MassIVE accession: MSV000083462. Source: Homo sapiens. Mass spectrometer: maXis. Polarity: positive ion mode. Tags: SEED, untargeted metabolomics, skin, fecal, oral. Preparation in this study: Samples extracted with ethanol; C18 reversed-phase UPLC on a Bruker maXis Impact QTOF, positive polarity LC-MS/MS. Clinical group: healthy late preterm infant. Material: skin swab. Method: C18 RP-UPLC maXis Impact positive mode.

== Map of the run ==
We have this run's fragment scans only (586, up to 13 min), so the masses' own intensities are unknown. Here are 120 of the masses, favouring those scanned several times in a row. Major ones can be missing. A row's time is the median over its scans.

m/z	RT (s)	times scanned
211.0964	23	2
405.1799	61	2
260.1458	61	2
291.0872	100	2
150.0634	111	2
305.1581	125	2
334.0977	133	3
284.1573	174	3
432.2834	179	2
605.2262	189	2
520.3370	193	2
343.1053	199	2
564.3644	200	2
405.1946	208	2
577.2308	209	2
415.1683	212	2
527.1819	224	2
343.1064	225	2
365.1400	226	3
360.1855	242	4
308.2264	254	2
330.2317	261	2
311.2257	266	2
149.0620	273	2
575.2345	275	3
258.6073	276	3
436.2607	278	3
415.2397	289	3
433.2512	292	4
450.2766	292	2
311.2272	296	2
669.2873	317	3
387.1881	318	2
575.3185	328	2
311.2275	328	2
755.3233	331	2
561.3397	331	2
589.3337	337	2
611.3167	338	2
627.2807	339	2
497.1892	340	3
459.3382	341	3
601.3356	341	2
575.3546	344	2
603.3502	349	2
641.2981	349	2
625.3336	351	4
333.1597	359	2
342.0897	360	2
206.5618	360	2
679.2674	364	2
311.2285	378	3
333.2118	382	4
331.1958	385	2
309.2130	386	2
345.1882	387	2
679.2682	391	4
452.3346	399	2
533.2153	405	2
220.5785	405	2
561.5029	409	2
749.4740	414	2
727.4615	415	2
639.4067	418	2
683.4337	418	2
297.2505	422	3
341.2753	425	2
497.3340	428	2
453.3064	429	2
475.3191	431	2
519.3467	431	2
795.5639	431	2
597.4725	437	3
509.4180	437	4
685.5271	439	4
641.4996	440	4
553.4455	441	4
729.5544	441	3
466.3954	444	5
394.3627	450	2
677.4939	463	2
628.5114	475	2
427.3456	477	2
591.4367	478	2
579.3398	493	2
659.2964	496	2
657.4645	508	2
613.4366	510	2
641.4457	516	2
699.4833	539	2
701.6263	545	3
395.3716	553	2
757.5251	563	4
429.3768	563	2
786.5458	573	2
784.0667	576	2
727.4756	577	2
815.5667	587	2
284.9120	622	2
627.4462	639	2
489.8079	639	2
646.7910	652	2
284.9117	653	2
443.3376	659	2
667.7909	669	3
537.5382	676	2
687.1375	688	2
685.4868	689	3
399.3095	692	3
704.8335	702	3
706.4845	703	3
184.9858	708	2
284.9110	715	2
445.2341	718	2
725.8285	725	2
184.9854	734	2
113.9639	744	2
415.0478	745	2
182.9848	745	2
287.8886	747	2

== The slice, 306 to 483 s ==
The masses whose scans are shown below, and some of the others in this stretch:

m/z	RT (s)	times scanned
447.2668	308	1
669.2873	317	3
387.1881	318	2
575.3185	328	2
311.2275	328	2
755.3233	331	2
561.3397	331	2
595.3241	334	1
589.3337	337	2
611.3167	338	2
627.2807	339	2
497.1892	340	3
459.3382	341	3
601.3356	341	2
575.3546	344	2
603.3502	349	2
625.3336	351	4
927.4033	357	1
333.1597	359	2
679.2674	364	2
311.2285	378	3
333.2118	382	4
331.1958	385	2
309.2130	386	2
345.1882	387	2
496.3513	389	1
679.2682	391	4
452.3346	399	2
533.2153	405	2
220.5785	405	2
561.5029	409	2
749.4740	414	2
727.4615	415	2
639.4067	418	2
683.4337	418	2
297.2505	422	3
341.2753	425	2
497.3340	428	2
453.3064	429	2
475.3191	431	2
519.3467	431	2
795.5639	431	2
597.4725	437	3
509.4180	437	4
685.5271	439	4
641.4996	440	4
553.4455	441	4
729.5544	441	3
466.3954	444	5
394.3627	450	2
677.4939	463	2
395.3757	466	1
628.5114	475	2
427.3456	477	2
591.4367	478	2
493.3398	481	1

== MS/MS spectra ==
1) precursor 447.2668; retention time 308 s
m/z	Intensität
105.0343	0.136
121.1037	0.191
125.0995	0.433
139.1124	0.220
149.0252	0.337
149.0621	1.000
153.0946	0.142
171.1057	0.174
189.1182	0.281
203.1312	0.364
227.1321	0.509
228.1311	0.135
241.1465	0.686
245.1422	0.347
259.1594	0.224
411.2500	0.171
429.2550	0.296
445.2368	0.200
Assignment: Losses from the precursor: H2O to 429.2550.

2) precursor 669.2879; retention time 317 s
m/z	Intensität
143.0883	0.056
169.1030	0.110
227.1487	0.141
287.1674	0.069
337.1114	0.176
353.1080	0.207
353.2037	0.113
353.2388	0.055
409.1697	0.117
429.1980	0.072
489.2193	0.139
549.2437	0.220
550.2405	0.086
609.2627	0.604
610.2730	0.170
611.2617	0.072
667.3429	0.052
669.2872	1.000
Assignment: Losses from the precursor: C2H4O2 to 609.2627, C6H12O6 to 489.2193.

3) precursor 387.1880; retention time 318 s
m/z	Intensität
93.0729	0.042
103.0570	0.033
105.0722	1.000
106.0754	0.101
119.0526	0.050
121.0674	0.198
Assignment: Best ion formula, uncertain: C19H28N2NaO5+. This ion alone may not settle the call. Some main peaks are unassigned, so the spectrum may be mixed.

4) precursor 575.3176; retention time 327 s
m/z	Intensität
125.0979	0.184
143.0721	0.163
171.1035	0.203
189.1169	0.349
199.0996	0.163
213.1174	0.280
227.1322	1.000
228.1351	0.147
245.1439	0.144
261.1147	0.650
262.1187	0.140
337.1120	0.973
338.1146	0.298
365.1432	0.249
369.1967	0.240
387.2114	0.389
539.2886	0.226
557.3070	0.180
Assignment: Losses from the precursor: H2O to 557.3070. Small ions: 125.0979 C8H13O+.

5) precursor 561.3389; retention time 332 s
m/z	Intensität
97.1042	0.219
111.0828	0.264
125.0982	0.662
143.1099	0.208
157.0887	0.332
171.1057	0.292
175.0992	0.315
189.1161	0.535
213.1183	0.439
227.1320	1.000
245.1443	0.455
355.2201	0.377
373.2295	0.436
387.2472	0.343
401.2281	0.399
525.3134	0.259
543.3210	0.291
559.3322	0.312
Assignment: Losses from the precursor: 2 H2O to 525.3134. Small ions: 125.0982 C8H13O+.

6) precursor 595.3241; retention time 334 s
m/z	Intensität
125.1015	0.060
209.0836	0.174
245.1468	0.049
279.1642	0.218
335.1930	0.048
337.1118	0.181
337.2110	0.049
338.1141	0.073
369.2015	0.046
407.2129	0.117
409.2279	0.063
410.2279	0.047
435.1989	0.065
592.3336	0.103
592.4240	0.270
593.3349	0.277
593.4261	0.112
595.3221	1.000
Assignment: No confident match or formula.

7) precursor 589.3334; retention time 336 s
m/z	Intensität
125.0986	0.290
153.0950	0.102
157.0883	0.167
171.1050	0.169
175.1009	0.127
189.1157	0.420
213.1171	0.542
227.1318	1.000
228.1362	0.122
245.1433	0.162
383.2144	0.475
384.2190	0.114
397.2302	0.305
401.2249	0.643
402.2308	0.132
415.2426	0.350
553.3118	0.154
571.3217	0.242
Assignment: Tentative formulas, best first: C28H49N2O11+, score 0.09. Losses from the precursor: H2O to 571.3217, 2 H2O to 553.3118.

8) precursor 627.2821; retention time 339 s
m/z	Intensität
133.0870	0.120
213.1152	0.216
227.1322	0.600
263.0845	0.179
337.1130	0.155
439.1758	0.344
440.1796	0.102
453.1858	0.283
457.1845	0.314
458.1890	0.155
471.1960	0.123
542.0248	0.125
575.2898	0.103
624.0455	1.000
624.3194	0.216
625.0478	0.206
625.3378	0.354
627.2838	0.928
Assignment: Best ion formula, uncertain: C29H48KO12+. This ion alone may not settle the call. Some main peaks are unassigned, so the spectrum may be mixed.

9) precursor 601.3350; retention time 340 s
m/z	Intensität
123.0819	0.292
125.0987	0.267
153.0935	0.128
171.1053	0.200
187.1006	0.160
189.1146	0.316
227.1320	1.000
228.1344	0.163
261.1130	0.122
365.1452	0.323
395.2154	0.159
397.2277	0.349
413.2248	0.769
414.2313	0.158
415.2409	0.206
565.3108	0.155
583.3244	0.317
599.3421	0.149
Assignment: Tentative formulas, best first: C29H49N2O11+, score 0.16. Losses from the precursor: H2O to 583.3244, 2 H2O to 565.3108.

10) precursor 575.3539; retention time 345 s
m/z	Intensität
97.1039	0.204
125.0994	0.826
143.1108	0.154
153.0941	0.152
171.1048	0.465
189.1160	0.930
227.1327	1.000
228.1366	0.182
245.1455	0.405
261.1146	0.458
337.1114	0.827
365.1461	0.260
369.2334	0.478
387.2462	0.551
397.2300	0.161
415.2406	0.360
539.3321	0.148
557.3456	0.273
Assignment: Best ion formula, uncertain: C28H51N2O10+. This spectrum alone may not be enough to confirm it. Confidence 0.60.
Fragment ions:
- 261.1146: C15H17O4+
- 337.1114: C13H21O10+
- 365.1461: C15H25O10+
- 387.2462: C19H35N2O6+
- 539.3321: C28H47N2O8+ loss of 2 H2O
- 557.3456: C28H49N2O9+ loss of H2O

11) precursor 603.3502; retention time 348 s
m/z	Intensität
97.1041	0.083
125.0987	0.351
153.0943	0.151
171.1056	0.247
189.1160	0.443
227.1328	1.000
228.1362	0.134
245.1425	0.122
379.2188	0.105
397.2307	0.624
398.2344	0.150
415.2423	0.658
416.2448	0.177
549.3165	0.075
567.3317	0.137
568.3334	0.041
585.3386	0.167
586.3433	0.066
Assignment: Losses from the precursor: H2O to 585.3386, 2 H2O to 567.3317.

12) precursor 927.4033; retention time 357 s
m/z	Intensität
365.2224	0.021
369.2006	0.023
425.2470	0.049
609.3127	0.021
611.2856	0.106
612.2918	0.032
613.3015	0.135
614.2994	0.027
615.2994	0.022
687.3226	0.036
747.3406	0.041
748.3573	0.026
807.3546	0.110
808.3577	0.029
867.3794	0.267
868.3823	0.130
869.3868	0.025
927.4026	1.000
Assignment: Losses from the precursor: C2H4O2 to 867.3794, C6H12O6 to 747.3406.

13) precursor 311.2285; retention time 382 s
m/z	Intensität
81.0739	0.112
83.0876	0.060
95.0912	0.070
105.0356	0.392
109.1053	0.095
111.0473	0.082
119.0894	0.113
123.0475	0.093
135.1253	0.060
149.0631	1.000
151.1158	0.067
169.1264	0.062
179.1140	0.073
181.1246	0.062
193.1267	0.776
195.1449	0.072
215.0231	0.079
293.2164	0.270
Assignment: Losses from the precursor: H2O to 293.2164. Small ions: 83.0876 C6H11+.

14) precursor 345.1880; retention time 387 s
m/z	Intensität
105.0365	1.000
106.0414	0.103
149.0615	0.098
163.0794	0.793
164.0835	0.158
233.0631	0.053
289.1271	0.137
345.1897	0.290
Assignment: Tentative formulas, best first: C21H29O2S+, score 0.14. Losses from the precursor: C4H8 to 289.1271.

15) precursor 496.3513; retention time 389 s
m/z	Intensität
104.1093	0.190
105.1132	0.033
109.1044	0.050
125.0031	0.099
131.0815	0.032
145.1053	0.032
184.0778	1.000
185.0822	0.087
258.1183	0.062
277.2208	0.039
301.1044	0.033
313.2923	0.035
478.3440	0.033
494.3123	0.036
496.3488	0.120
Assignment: No confident match or formula.

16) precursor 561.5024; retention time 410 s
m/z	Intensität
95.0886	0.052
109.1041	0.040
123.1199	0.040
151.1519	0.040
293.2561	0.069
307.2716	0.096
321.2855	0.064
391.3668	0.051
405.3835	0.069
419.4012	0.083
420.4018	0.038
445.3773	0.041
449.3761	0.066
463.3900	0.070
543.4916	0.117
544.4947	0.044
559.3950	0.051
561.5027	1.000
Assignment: Tentative formulas, best first: C35H65N2O3+, score 0.60. The first would be C35H64N2O3 as [M+H]+. If C35H65N2O3+: assigned product ions: 543.4916 C35H63N2O2+, 463.3900 C28H51N2O3+, 449.3761 C27H49N2O3+, 445.3773 C28H49N2O2+, 419.4012 C27H51N2O+, 405.3835 C26H49N2O+, 391.3668 C25H47N2O+, 307.2716 C19H35N2O+, 293.2561 C18H33N2O+. Losses from the precursor: H2O to 543.4916.

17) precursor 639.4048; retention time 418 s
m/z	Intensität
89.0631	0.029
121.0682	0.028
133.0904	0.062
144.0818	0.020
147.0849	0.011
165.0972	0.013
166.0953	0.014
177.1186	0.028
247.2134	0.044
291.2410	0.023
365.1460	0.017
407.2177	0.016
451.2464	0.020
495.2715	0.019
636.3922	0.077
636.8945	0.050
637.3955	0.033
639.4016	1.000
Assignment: Best ion formula, uncertain: C33H60NaO10+. A better scan would help confirm this.

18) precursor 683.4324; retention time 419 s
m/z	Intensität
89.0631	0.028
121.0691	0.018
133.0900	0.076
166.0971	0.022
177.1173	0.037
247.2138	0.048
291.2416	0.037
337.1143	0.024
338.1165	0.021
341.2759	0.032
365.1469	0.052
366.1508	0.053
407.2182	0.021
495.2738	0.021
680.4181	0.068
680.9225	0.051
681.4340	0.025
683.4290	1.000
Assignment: Best ion formula, uncertain: C35H64NaO11+. A better scan would help confirm this.

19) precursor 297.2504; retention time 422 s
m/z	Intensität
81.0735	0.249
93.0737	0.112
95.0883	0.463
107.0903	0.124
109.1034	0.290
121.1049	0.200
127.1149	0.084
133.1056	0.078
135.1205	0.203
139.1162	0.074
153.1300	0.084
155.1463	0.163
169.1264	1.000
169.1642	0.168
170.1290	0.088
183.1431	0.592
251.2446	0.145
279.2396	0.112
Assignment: Losses from the precursor: H2O to 279.2396, CH2O2 to 251.2446.

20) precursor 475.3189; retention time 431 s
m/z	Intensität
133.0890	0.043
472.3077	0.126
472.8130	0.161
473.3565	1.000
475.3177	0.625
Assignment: Best ion formula, uncertain: C27H43N2O5+. This spectrum alone may not be enough to confirm it. Some main peaks are unassigned, so the spectrum may be mixed.

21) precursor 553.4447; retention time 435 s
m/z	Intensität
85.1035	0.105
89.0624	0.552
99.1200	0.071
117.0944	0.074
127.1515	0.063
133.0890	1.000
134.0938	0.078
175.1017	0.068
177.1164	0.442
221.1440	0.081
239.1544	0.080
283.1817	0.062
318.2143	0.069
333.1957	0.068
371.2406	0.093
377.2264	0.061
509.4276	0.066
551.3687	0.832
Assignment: Best ion formula, uncertain: C28H61N2O8+. This ion alone may not settle the call.

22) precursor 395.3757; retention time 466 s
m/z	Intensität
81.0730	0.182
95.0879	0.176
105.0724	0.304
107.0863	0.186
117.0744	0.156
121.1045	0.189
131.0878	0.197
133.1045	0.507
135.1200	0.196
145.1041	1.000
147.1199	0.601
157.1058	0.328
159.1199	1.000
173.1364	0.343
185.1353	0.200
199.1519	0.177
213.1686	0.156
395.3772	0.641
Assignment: Small ions: 107.0863 C8H11+.

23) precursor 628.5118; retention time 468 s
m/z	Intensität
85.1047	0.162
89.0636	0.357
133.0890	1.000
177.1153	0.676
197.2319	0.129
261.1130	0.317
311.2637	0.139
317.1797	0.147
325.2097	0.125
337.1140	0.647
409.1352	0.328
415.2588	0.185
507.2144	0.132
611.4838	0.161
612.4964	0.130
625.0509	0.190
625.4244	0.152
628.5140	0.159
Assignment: Losses from the precursor: NH3 to 611.4838.

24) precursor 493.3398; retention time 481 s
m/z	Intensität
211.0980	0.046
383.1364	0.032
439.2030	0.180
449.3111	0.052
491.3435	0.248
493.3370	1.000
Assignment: Best ion formula, uncertain: C29H46N2NaO3+. This ion alone may not settle the call.

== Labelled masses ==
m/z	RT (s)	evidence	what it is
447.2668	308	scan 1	no label
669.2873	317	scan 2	no label
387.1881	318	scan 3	tentatively C19H28N2NaO5+ (the spectrum may be mixed)
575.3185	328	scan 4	no label
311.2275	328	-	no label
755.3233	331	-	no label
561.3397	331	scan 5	no label
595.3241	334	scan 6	no label
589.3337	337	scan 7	no label
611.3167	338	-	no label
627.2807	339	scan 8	tentatively C29H48KO12+ (the spectrum may be mixed)
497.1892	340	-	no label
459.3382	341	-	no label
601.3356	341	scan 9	no label
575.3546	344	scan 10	tentatively C28H51N2O10+
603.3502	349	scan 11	no label
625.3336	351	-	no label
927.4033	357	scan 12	no label
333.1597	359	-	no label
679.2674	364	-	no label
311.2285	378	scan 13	no label
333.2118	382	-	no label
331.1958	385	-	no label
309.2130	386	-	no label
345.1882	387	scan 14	no label
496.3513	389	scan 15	no label
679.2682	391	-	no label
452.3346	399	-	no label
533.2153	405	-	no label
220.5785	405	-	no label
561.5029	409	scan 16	no label
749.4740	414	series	probably an ethoxylated polymer, in a series with steps of C2H4O
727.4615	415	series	probably an ethoxylated polymer, in a series with steps of C2H4O
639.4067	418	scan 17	tentatively C33H60NaO10+, in a PEG-type series, so probably a contaminant
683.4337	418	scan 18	tentatively C35H64NaO11+, in a PEG-type series, so probably a contaminant
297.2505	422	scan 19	no label
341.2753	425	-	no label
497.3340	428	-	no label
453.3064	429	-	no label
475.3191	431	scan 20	tentatively C27H43N2O5+ (the spectrum may be mixed)
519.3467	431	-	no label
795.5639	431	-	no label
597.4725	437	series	probably an ethoxylated polymer, in a series with steps of C2H4O
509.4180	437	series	probably an ethoxylated polymer, in a series with steps of C2H4O
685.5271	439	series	probably an ethoxylated polymer, in a series with steps of C2H4O
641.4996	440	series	probably an ethoxylated polymer, in a series with steps of C2H4O
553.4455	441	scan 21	tentatively C28H61N2O8+
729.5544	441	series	probably an ethoxylated polymer, in a series with steps of C2H4O
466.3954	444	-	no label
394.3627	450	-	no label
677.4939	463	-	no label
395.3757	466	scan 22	no label
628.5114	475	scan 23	no label
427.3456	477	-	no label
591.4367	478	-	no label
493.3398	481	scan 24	tentatively C29H46N2NaO3+